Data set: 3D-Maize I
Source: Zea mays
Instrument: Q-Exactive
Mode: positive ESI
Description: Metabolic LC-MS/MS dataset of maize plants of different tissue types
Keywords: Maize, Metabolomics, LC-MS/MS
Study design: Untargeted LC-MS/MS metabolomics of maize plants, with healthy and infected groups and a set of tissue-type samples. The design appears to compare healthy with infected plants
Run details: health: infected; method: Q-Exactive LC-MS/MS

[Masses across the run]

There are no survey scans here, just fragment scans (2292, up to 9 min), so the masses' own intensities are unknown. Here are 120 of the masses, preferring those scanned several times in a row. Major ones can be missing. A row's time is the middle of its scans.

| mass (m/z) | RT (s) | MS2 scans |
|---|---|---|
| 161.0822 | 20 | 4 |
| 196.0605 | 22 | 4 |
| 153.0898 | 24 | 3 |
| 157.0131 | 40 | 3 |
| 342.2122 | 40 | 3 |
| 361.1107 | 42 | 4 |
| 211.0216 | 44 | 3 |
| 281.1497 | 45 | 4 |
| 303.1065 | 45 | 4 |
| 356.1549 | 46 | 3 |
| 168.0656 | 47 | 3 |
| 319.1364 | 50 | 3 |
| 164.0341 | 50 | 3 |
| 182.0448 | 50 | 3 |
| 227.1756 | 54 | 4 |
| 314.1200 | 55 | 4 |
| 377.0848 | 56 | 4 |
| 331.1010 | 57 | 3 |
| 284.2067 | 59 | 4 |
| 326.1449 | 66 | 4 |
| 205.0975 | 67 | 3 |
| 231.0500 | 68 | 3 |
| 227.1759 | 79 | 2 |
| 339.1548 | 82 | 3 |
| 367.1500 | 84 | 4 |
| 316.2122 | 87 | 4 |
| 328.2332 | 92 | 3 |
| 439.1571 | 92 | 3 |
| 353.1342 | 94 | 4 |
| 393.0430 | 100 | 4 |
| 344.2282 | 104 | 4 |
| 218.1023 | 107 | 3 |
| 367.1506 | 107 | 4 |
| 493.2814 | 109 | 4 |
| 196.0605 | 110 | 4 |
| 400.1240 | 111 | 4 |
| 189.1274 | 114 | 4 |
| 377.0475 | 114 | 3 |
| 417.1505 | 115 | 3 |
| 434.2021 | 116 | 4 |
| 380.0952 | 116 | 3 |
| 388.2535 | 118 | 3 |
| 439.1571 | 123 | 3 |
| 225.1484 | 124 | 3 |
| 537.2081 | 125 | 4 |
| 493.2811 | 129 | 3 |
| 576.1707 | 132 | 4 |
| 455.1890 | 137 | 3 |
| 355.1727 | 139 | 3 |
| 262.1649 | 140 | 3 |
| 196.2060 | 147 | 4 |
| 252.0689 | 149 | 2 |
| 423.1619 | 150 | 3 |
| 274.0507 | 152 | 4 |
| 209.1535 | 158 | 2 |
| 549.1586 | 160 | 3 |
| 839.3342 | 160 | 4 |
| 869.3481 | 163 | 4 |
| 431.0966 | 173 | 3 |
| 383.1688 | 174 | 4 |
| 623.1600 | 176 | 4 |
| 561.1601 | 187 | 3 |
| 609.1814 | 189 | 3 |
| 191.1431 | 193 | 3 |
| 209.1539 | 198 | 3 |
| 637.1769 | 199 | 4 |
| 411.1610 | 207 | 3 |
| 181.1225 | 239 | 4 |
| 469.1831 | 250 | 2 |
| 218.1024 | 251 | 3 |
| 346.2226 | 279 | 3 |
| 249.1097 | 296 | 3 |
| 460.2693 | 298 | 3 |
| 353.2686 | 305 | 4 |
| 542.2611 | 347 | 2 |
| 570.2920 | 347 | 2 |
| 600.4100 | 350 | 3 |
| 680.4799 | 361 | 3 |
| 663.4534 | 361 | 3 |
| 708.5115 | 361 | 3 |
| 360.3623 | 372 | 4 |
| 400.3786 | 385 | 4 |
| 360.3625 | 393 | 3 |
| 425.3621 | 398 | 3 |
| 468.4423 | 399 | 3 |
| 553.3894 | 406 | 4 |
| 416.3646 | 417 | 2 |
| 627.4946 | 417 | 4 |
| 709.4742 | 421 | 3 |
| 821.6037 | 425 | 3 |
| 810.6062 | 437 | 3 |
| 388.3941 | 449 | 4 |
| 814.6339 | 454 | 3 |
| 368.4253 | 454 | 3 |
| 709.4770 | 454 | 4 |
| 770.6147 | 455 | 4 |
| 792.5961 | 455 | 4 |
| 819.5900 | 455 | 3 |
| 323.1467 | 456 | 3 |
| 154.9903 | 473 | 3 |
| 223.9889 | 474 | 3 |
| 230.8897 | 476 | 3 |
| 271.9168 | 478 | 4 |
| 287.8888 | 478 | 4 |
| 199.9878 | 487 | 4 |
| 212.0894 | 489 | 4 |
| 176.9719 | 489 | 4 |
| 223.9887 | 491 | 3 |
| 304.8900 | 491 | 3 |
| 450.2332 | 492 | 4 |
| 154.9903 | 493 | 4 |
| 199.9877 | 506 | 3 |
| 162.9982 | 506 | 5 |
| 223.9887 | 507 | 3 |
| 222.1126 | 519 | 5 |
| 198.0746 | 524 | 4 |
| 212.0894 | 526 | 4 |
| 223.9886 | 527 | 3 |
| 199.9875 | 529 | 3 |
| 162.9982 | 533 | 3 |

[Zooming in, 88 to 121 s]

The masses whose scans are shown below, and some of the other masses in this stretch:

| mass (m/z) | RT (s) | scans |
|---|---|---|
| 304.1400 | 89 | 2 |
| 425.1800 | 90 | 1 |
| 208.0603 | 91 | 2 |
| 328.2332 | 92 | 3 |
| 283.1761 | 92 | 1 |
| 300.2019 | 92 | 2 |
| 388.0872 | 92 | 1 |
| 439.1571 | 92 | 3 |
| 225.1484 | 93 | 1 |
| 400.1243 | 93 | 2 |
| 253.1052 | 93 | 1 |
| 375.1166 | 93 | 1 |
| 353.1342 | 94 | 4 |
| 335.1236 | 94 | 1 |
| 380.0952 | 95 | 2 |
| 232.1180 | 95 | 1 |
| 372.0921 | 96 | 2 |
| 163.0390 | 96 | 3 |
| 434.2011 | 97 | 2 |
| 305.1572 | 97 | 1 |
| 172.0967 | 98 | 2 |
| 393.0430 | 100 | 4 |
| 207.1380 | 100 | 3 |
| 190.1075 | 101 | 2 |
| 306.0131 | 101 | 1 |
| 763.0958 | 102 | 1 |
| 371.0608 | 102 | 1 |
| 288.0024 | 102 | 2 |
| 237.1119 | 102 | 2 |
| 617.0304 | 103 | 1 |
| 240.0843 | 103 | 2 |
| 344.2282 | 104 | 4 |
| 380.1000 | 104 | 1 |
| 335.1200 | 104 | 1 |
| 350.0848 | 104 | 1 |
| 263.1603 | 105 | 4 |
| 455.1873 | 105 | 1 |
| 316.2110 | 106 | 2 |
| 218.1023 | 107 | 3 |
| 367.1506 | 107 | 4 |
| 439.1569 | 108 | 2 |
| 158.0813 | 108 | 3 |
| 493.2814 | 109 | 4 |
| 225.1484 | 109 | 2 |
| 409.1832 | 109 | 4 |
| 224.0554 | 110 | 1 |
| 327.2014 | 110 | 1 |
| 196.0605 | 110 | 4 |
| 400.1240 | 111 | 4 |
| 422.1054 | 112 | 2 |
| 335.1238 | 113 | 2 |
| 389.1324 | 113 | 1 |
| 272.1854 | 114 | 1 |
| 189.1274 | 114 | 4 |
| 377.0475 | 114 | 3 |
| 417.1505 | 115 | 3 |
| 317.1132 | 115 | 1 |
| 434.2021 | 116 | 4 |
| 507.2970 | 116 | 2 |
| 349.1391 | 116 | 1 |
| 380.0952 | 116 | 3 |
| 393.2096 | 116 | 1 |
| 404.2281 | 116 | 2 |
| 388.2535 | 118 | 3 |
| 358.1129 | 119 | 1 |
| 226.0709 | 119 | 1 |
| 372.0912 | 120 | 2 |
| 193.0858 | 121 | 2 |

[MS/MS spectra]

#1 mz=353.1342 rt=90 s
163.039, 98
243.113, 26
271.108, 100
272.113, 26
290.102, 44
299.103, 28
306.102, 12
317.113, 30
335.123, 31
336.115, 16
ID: Ion C16H21N2O7+, likely [M+H]+ of C16H20N2O7; structure open. Confidence 0.73.
Peak formulas, by exact mass:
- 163.039: C9H7O3+
- 243.113: C14H15N2O2+
- 271.108: C15H15N2O3+
- 290.102: C15H16NO5+ loss of CH5NO2
- 299.103: C16H15N2O4+ loss of 3 H2O
- 317.113: C16H17N2O5+ loss of 2 H2O
- 335.123: C16H19N2O6+ loss of H2O

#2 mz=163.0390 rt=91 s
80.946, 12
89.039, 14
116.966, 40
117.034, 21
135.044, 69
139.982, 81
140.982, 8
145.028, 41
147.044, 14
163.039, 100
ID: Tentative composition C9H7O3+. May be an in-source fragment.

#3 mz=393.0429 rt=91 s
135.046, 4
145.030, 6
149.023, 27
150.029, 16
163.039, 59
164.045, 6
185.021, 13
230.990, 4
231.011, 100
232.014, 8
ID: Tentatively 2-O-Caffeoylhydroxycitric acid, O=C(O)CC(O)(C(=O)O)C(OC(=O)C=Cc1ccc(O)c(O)c1)C(=O)O (C15H14O11, [M+Na]+). Confidence 0.59.
Peak formulas, by exact mass:
- 149.023: C8H5O3+
- 163.039: C9H7O3+
- 185.021: C9H6NaO3+
- 231.011: C6H8NaO8+
Possible structures for C15H14O11 [M+Na]+ (probability):
- 0.59 2-O-Caffeoylhydroxycitric acid, O=C(O)CC(O)(C(=O)O)C(OC(=O)C=Cc1ccc(O)c(O)c1)C(=O)O
- 0.41 something else

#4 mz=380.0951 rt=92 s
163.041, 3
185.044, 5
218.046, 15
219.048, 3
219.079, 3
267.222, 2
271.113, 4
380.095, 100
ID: Tentatively HMBOA + O-Hex, COc1ccc2c(c1)OC(OC1OC(CO)C(O)C(O)C1O)C(=O)N2 or a related isomer (C15H19NO9, [M+Na]+). Confidence 0.67.
Peak formulas, by exact mass:
- 185.044: C8H9O5+
- 218.046: C11H8NO4+
- 380.095: precursor

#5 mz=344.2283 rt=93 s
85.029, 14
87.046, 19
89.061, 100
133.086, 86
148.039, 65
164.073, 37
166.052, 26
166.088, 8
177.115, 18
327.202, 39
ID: Tentative composition C14H34NO8+. The call may need more than this one scan.

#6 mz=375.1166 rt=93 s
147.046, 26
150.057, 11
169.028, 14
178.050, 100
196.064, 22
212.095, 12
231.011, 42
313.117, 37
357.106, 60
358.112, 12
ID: Appears at about the same time as scan 1, and the two masses fit one molecule, C16H20N2O7, as [M+H]+ there and [M+Na]+ here. So this ion is probably C16H20N2NaO7+.
Peak formulas, by exact mass:
- 178.050: C9H8NO3+
- 196.064: C12H8N2O+•
- 212.095: C13H12N2O+•
- 313.117: C15H18N2NaO4+ loss of CH2O3
- 357.106: C16H18N2NaO6+ loss of H2O
- 358.112: C16H19N2NaO6+•

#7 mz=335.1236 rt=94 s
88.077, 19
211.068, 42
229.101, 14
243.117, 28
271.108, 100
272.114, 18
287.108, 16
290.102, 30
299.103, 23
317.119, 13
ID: Tentative composition C16H19N2O6+. This ion alone may not settle the call.

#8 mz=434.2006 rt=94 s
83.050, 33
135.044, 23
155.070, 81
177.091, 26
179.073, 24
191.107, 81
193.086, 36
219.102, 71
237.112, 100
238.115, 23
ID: Composition C19H32NO10+; not identified further. Confidence 0.95.
Peak formulas, by exact mass:
- 83.050: C5H7O+
- 135.044: C8H7O2+
- 155.070: C8H11O3+
- 177.091: C11H13O2+
- 179.073: C13H9N+•
- 191.107: C12H15O2+
- 193.086: C11H13O3+
- 219.102: C13H15O3+
- 237.112: C13H17O4+

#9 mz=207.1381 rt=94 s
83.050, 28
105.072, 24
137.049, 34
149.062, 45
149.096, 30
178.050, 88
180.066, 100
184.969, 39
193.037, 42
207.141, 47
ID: Ion C13H19O2+, likely [M+H]+ of C13H18O2; structure open. Some main peaks are unassigned, so the spectrum may be mixed.

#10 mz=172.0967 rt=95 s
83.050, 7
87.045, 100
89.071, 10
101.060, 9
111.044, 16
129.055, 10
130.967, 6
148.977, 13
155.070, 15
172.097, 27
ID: Composition C8H14NO3+; not identified further. May be an in-source fragment. Confidence 0.99.
Peak formulas, by exact mass:
- 83.050: C5H7O+ loss of C3H7NO2
- 87.045: C4H7O2+ loss of C4H7NO
- 101.060: C5H9O2+ loss of C3H5NO
- 111.044: C6H7O2+ loss of C2H7NO
- 129.055: C6H9O3+ loss of C2H5N
- 155.070: C8H11O3+ loss of NH3
- 172.097: precursor

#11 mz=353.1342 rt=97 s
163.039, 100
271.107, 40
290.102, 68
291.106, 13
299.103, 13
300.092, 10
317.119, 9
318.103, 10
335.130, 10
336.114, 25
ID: Ion C16H21N2O7+, likely [M+H]+ of C16H20N2O7; structure open. Confidence 0.74.
Peak formulas, by exact mass:
- 163.039: C9H7O3+
- 271.107: C15H15N2O3+
- 290.102: C15H16NO5+ loss of CH5NO2
- 299.103: C16H15N2O4+ loss of 3 H2O

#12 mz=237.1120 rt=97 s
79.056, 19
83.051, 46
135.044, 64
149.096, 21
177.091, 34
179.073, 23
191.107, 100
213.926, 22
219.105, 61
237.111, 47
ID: Composition C13H17O4+; not identified further. A better scan would help confirm this.

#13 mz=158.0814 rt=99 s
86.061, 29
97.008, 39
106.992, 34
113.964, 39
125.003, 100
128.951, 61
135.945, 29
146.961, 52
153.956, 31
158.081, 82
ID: Composition C7H12NO3+; not identified further. This ion alone may not settle the call. Some main peaks are unassigned, so the spectrum may be mixed.

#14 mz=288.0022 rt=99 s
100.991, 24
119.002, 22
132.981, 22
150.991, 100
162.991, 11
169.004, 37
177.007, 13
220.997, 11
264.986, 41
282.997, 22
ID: Likely calcium adduct ion: CaC9H9N2O5Na+. Confidence 0.73.

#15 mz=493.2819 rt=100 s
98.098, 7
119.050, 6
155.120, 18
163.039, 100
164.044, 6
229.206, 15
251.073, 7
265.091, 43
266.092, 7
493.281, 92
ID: Tentatively O=C1C2c3cc(ccc3OC2c2ccc(O)cc2)C2CC(O)=NCCCN1CCCCNCCCN2 or a related isomer (C28H36N4O4, [M+H]+). Confidence 0.51. Likely class: 2-arylbenzofuran flavonoids. A better scan would help confirm this.
Peak formulas, by exact mass:
- 98.098: C6H12N+
- 119.050: C8H7O+
- 163.039: C9H7O3+
- 493.281: precursor
Possible structures for C28H36N4O4 [M+H]+ (probability):
- 0.30 O=C1C2c3cc(ccc3OC2c2ccc(O)cc2)C2CC(O)=NCCCN1CCCCNCCCN2
- 0.07 O=C1CC2NCCCCNCCCN(CCCN1)C(=O)C1c3cc2ccc3OC1c1ccc(O)cc1
- 0.06 O=C1CC2NCCCNCCCCN(CCCN1)C(=O)C=Cc1ccc(O)c(c1)Oc1ccc2cc1
- 0.05 O=C1CC2NCCCNCCCCN(CCCN1)C(=O)C1c3c(cccc32)OC1c1ccc(O)cc1
- 0.52 something else

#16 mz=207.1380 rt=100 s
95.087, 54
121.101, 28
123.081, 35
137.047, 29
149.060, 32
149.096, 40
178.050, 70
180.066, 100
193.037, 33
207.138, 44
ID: Composition C13H19O2+; not identified further. A better scan would help confirm this. Some main peaks are unassigned, so the spectrum may be mixed.

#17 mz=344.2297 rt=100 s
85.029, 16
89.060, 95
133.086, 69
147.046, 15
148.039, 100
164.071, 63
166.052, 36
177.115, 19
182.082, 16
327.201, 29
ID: Tentative composition C18H31N3NaO2+. Confidence 0.65.
Peak formulas, by exact mass:
- 85.029: C4H5O2+
- 148.039: C8H6NO2+
- 164.071: C9H10NO2+

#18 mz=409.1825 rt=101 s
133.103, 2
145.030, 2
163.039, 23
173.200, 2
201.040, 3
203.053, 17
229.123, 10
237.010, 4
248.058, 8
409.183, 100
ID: Ion C19H30NaO8+, likely [M+Na]+ of C19H30O8; structure open. A better scan would help confirm this. Confidence 0.91.
Peak formulas, by exact mass:
- 163.039: C9H7O3+
- 201.040: C8H9O6+
- 203.053: C6H12NaO6+
- 409.183: precursor

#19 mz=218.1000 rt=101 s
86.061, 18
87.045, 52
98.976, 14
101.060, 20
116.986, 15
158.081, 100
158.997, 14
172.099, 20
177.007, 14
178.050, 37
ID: Unknown.

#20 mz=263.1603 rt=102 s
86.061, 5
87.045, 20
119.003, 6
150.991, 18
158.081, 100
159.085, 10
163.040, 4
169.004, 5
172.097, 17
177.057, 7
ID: Losses from the precursor: C3H9NO2 to 172.097. Small ions: 87.045 C4H7O2+. Formula candidates: C11H23N2O5+, score 0.43.

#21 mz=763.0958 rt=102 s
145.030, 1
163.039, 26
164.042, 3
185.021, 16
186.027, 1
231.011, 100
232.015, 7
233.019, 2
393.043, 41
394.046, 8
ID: Appears at about the same time as scan 3, and the two masses fit one molecule, C15H14O11, as [M+Na]+ there and [2M+Na]+ here. So this ion is probably C30H28NaO22+.
Peak formulas, by exact mass:
- 163.039: C9H7O3+
- 185.021: C9H6NaO3+
- 231.011: C6H8NaO8+
- 393.043: C15H14NaO11+

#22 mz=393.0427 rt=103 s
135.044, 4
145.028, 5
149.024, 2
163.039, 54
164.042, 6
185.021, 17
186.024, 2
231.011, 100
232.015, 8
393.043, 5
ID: Tentatively 2-O-Caffeoylhydroxycitric acid, O=C(O)CC(O)(C(=O)O)C(OC(=O)C=Cc1ccc(O)c(O)c1)C(=O)O (C15H14O11, [M+Na]+). Confidence 0.59.
Peak formulas, by exact mass:
- 145.028: C9H5O2+
- 163.039: C9H7O3+
- 185.021: C9H6NaO3+
- 231.011: C6H8NaO8+
- 393.043: precursor
Possible structures for C15H14O11 [M+Na]+ (probability):
- 0.59 2-O-Caffeoylhydroxycitric acid, O=C(O)CC(O)(C(=O)O)C(OC(=O)C=Cc1ccc(O)c(O)c1)C(=O)O
- 0.41 something else

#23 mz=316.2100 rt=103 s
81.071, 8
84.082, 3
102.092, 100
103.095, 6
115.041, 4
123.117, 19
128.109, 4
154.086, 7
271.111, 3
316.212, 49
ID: Tentative composition C16H30NO5+. A better scan would help confirm this. Confidence 0.62.
Peak formulas, by exact mass:
- 102.092: C5H12NO+
- 123.117: C9H15+
- 154.086: C8H12NO2+
- 316.212: precursor
Possible structures for C16H29NO5 [M+H]+ (probability):
- 0.17 COC(=O)CCC(=O)OCCN1C(C)(C)CC(O)CC1(C)C
- 0.03 C=C(CC(=O)OC)OOCCN1C(C)(C)CC(O)CC1(C)C
- 0.80 something else

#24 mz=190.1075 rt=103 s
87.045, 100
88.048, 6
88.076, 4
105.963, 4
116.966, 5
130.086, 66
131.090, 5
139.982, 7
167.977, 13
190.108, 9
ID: Composition C8H16NO4+; not identified further. Confidence 1.00. Likely class: Carboxylic acids and derivatives.
Peak formulas, by exact mass:
- 87.045: C4H7O2+
- 88.076: C4H10NO+
- 130.086: C6H12NO2+ loss of C2H4O2
- 190.108: precursor

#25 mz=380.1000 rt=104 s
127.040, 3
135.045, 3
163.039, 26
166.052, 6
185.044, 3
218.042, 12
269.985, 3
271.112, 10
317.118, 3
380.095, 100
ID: No annotation.

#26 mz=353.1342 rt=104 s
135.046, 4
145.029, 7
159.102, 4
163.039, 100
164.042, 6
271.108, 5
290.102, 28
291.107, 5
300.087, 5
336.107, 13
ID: Ion C16H21N2O7+, likely [M+H]+ of C16H20N2O7; structure open. Confidence 0.74.
Peak formulas, by exact mass:
- 145.029: C9H5O2+
- 159.102: C8H15O3+
- 163.039: C9H7O3+
- 271.108: C15H15N2O3+
- 290.102: C15H16NO5+ loss of CH5NO2
- 300.087: C16H14NO5+ loss of 2 H2O + NH3
- 336.107: C16H18NO7+ loss of NH3

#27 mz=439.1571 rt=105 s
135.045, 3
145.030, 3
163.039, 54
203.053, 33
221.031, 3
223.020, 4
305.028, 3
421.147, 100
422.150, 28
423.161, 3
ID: Tentative composition C19H28NaO10+. Confidence 0.65.
Peak formulas, by exact mass:
- 163.039: C9H7O3+
- 203.053: C6H12NaO6+
- 421.147: C19H26NaO9+ loss of H2O

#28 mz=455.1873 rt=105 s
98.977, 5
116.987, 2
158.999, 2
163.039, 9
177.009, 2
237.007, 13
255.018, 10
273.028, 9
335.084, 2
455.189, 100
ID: Tentative composition C20H32NaO10+. This ion alone may not settle the call.

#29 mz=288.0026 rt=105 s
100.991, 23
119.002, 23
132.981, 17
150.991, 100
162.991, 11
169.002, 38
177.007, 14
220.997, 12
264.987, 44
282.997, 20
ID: Likely calcium adduct ion: CaC9H9N2O5Na+. Confidence 0.73.

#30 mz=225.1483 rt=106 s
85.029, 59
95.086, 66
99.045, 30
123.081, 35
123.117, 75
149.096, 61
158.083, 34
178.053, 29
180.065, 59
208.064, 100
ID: Ion C13H21O3+, likely [M+H]+ of C13H20O3; structure open. Confidence 0.93.
Peak formulas, by exact mass:
- 85.029: C4H5O2+
- 95.086: C7H11+
- 99.045: C5H7O2+
- 123.081: C8H11O+
- 123.117: C9H15+
- 149.096: C10H13O+ loss of C3H8O2

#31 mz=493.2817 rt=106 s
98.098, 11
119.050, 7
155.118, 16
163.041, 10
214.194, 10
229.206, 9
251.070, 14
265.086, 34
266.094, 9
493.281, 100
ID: Tentatively O=C1C2c3cc(ccc3OC2c2ccc(O)cc2)C2CC(O)=NCCCN1CCCCNCCCN2 or a related isomer (C28H36N4O4, [M+H]+). Confidence 0.51.
Peak formulas, by exact mass:
- 119.050: C8H7O+
- 155.118: C8H15N2O+
- 251.070: C16H11O3+
- 265.086: C17H13O3+
- 266.094: C15H12N3O2+
- 493.281: precursor
Possible structures for C28H36N4O4 [M+H]+ (probability):
- 0.35 O=C1C2c3cc(ccc3OC2c2ccc(O)cc2)C2CC(O)=NCCCN1CCCCNCCCN2
- 0.12 O=C1CC2NCCCNCCCCN(CCCN1)C(=O)C=Cc1ccc(O)c(c1)Oc1ccc2cc1
- 0.11 O=C1CC2NCCCNCCCCN(CCCN1)C(=O)C1c3c(cccc32)OC1c1ccc(O)cc1
- 0.06 O=C1CC2NCCCCNCCCN(CCCN1)C(=O)C1c3cc2ccc3OC1c1ccc(O)cc1
- 0.36 something else

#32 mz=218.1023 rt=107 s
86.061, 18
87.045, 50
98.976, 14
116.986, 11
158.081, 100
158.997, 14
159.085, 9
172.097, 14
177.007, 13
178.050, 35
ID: Ion C9H16NO5+, likely [M+H]+ of C9H15NO5; structure open. Confidence 0.82.
Peak formulas, by exact mass:
- 86.061: C4H8NO+
- 87.045: C4H7O2+
- 158.081: C7H12NO3+ loss of C2H4O2
- 172.097: C8H14NO3+ loss of CH2O2

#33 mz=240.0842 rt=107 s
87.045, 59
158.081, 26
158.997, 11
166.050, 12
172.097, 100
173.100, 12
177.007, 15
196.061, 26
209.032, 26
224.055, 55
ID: Ion C9H15NNaO5+, likely [M+Na]+ of C9H15NO5; structure open. This ion alone may not settle the call. Confidence 0.76.
Peak formulas, by exact mass:
- 87.045: C4H7O2+
- 158.081: C7H12NO3+ loss of C2H3NaO2
- 166.050: C8H8NO3+
- 172.097: C8H14NO3+ loss of CHNaO2

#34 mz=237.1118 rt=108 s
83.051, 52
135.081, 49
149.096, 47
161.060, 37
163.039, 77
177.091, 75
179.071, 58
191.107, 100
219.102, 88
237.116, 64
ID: Losses from the precursor: H2O to 219.102, CH2O2 to 191.107, C2H4O2 to 177.091. Formula candidates: C13H17O4+, score 0.89. Top candidate: [M+H]+ of C13H16O4. Under C13H17O4+: assigned product ions: 219.102 C13H15O3+, 191.107 C12H15O2+, 179.071 C10H11O3+, 177.091 C11H13O2+, 163.039 C9H7O3+, 161.060 C10H9O2+, 149.096 C10H13O+, 135.081 C9H11O+. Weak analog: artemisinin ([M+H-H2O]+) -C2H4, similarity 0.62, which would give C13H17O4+.

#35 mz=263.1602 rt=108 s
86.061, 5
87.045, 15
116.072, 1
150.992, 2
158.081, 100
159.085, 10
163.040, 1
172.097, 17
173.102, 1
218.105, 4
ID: Tentative composition C11H23N2O5+. Confidence 0.80.
Peak formulas, by exact mass:
- 86.061: C4H8NO+
- 87.045: C4H7O2+
- 158.081: C7H12NO3+
- 172.097: C8H14NO3+ loss of C3H9NO2
Possible structures (probability):
- 0.06 NCCOCCOCCNC(=O)CCCC(=O)O as [M+H]+
- 0.06 2-(butanoylamino)-5-ethoxy-5-oxopentanoic acid, CCCC(=O)NC(CCC(=O)OCC)C(=O)O as [M+NH4]+
- 0.88 something else

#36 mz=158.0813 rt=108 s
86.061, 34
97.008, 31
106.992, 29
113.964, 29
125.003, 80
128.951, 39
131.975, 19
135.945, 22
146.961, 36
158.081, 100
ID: Composition C7H12NO3+; not identified further. This ion alone may not settle the call. Some main peaks are unassigned, so the spectrum may be mixed.

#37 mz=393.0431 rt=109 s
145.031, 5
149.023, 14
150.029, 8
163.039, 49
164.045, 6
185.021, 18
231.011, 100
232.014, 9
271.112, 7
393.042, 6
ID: Tentatively 2-O-Caffeoylhydroxycitric acid, O=C(O)CC(O)(C(=O)O)C(OC(=O)C=Cc1ccc(O)c(O)c1)C(=O)O (C15H14O11, [M+Na]+). Confidence 0.58.
Peak formulas, by exact mass:
- 149.023: C8H5O3+
- 163.039: C9H7O3+
- 185.021: C9H6NaO3+
- 231.011: C6H8NaO8+
- 393.042: precursor
Possible structures for C15H14O11 [M+Na]+ (probability):
- 0.58 2-O-Caffeoylhydroxycitric acid, O=C(O)CC(O)(C(=O)O)C(OC(=O)C=Cc1ccc(O)c(O)c1)C(=O)O
- 0.42 something else

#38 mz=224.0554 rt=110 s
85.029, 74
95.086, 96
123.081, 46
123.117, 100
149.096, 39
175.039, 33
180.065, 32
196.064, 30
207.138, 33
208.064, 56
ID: Composition C10H10NO5+; not identified further. A better scan would help confirm this. Some main peaks are unassigned, so the spectrum may be mixed.

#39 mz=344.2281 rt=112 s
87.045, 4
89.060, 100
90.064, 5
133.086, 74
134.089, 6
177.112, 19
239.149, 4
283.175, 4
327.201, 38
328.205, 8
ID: C14H30O8, seen as [M+NH4]+; assigned to heptaethylene glycol, OCCOCCOCCOCCOCCOCCOCCO. Confidence 0.96.
Peak formulas, by exact mass:
- 89.060: C4H9O2+ (*CCOCCO)
- 133.086: C6H13O3+ (*CCOCCOCCO)
- 177.112: C8H17O4+ (*CCOCCOCCOCCO)
- 283.175: C12H27O7+ (*OCCOCCOCCOCCOCCOCCO)
- 327.201: C14H31O8+ loss of NH3
Possible structures for C14H30O8 [M+NH4]+ (probability):
- 0.96 heptaethylene glycol, OCCOCCOCCOCCOCCOCCOCCO
- 0.04 something else

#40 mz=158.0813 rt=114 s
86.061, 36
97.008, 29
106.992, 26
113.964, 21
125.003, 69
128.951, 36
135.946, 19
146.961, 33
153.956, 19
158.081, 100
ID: Composition C7H12NO3+; not identified further. This ion alone may not settle the call. Some main peaks are unassigned, so the spectrum may be mixed.

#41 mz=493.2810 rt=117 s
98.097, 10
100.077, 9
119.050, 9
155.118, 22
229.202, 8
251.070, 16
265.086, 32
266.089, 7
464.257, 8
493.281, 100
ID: Tentatively O=C1C2c3cc(ccc3OC2c2ccc(O)cc2)C2CC(O)=NCCCN1CCCCNCCCN2 or a related isomer (C28H36N4O4, [M+H]+). Confidence 0.52.
Peak formulas, by exact mass:
- 98.097: C6H12N+
- 119.050: C8H7O+
- 155.118: C8H15N2O+
- 229.202: C11H25N4O+
- 251.070: C16H11O3+
- 265.086: C17H13O3+
- 464.257: C27H34N3O4+ loss of CH3N
- 493.281: precursor
Possible structures for C28H36N4O4 [M+H]+ (probability):
- 0.37 O=C1C2c3cc(ccc3OC2c2ccc(O)cc2)C2CC(O)=NCCCN1CCCCNCCCN2
- 0.08 O=C1CC2NCCCCNCCCN(CCCN1)C(=O)C1c3cc2ccc3OC1c1ccc(O)cc1
- 0.08 O=C1CC2NCCCNCCCCN(CCCN1)C(=O)C=Cc1ccc(O)c(c1)Oc1ccc2cc1
- 0.06 O=C1CC2NCCCNCCCCN(CCCN1)C(=O)C1c3c(cccc32)OC1c1ccc(O)cc1
- 0.41 something else

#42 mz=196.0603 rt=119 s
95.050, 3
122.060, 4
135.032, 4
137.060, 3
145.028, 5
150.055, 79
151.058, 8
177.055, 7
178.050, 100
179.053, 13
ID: Composition C9H10NO4+; not identified further. May be an in-source fragment. Confidence 1.00.
Peak formulas, by exact mass:
- 122.060: C7H8NO+ loss of C2H2O3
- 150.055: C8H8NO2+ loss of CH2O2
- 178.050: C9H8NO3+ loss of H2O

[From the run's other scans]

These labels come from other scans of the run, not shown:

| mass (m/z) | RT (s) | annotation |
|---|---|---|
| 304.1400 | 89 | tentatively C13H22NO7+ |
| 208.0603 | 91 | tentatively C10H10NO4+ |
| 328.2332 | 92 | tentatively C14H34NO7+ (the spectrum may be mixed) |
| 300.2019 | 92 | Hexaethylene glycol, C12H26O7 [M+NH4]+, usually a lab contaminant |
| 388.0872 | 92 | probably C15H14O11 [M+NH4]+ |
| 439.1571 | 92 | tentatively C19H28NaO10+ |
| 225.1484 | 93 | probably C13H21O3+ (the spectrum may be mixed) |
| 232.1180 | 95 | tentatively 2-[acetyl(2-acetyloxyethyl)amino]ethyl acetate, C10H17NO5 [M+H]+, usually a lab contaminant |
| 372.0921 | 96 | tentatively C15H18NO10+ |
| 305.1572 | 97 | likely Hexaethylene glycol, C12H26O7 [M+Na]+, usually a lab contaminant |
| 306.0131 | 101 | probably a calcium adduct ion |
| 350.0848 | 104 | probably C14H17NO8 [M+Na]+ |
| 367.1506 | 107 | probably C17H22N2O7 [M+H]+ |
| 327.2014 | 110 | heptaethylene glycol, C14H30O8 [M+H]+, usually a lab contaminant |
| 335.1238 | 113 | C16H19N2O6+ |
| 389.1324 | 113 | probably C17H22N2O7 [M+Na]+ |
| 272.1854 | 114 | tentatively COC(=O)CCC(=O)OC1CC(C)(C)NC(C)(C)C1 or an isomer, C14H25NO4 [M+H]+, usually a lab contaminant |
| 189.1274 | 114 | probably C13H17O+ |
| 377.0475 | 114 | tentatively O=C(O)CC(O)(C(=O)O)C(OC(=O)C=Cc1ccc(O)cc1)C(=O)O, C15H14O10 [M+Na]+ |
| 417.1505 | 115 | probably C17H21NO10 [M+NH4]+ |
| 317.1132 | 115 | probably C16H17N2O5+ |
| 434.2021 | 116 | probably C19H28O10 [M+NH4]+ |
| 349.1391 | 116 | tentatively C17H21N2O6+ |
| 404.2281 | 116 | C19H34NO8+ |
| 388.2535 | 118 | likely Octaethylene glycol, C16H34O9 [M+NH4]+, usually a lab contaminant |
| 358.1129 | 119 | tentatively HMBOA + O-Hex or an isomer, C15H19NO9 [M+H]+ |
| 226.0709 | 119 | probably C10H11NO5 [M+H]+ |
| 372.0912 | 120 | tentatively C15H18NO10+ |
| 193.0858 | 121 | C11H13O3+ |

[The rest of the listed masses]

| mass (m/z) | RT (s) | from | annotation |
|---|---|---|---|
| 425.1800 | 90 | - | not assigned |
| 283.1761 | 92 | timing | probably [M+H]+ of the molecule that gives 300.2019 (Hexaethylene glycol), usually a lab contaminant |
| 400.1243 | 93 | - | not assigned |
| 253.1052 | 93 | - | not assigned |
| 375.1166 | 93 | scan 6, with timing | probably [M+Na]+ of the molecule that gives 353.1342 (C16H20N2O7) |
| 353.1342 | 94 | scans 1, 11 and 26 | probably C16H20N2O7 [M+H]+ |
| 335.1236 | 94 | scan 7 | tentatively C16H19N2O6+ |
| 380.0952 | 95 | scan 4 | tentatively HMBOA + O-Hex or an isomer, C15H19NO9 [M+Na]+ |
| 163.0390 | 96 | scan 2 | tentatively C9H7O3+ |
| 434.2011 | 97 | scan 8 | C19H32NO10+ |
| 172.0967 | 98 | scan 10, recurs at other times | C8H14NO3+ (perhaps background, or a peak's tail) |
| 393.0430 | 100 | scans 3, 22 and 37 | tentatively 2-O-Caffeoylhydroxycitric acid, C15H14O11 [M+Na]+ |
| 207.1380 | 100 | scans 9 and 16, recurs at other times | probably C13H18O2 [M+H]+ (the spectrum may be mixed) (perhaps background, or a peak's tail) |
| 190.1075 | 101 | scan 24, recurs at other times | C8H16NO4+ (perhaps background, or a peak's tail) |
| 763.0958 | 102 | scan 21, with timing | probably [2M+Na]+ of the molecule that gives 393.0430 (tentatively 2-O-Caffeoylhydroxycitric acid) |
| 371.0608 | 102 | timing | probably [M+H]+ of the molecule that gives 393.0430 (tentatively 2-O-Caffeoylhydroxycitric acid) |
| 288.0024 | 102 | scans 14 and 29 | probably a calcium adduct ion |
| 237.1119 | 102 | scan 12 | probably C13H17O4+ |
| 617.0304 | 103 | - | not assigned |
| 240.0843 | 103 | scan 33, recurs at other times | probably C9H15NO5 [M+Na]+ (perhaps background, or a peak's tail) |
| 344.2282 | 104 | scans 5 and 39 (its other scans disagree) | heptaethylene glycol, C14H30O8 [M+NH4]+, usually a lab contaminant |
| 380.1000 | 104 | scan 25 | not assigned |
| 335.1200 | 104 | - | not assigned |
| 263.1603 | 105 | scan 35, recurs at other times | tentatively C11H23N2O5+ (perhaps background, or a peak's tail) |
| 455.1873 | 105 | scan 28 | tentatively C20H32NaO10+ |
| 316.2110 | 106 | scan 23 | tentatively C16H30NO5+ |
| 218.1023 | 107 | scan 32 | probably C9H15NO5 [M+H]+ |
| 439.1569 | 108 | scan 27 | tentatively C19H28NaO10+ |
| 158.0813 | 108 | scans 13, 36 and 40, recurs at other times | probably C7H12NO3+ (the spectrum may be mixed) (perhaps background, or a peak's tail) |
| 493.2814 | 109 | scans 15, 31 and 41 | tentatively O=C1C2c3cc(ccc3OC2c2ccc(O)cc2)C2CC(O)=NCCCN1CCCCNCCCN2 or an isomer, C28H36N4O4 [M+H]+ |
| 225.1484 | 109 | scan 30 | probably C13H20O3 [M+H]+ |
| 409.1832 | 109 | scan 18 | probably C19H30O8 [M+Na]+ |
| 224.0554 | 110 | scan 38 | probably C10H10NO5+ (the spectrum may be mixed) |
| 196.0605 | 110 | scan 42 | C9H10NO4+ |
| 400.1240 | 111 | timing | probably [M+H]+ of the molecule that gives 417.1505 (C17H21NO10) |
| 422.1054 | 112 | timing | probably [M+Na]+ of the molecule that gives 417.1505 (C17H21NO10) |
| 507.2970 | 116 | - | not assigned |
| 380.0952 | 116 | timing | probably [M+Na]+ of the molecule that gives 358.1129 (tentatively HMBOA + O-Hex or an isomer) |
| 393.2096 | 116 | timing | probably [M+Na]+ of the molecule that gives 388.2535 (likely Octaethylene glycol), usually a lab contaminant |

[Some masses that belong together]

- At 92 s, 2 masses probably come from one molecule, Hexaethylene glycol (C12H26O7), usually a lab contaminant: 300.2019 [M+NH4]+ and 283.1761 [M+H]+.
- At 94 s, 2 masses probably come from one molecule, C16H20N2O7: 353.1342 [M+H]+ and 375.1166 [M+Na]+.
- At 100 s, 3 masses probably come from one molecule, tentatively 2-O-Caffeoylhydroxycitric acid (C15H14O11): 393.0430 [M+Na]+, 371.0608 [M+H]+ and 763.0958 [2M+Na]+.
- At 115 s, 3 masses probably come from one molecule, C17H21NO10: 417.1505 [M+NH4]+, 400.1240 [M+H]+ and 422.1054 [M+Na]+.
- At 118 s, 2 masses probably come from one molecule, likely Octaethylene glycol (C16H34O9), usually a lab contaminant: 388.2535 [M+NH4]+ and 393.2096 [M+Na]+.
- At 119 s, 2 masses probably come from one molecule, tentatively HMBOA + O-Hex or an isomer (C15H19NO9): 358.1129 [M+H]+ and 380.0952 [M+Na]+.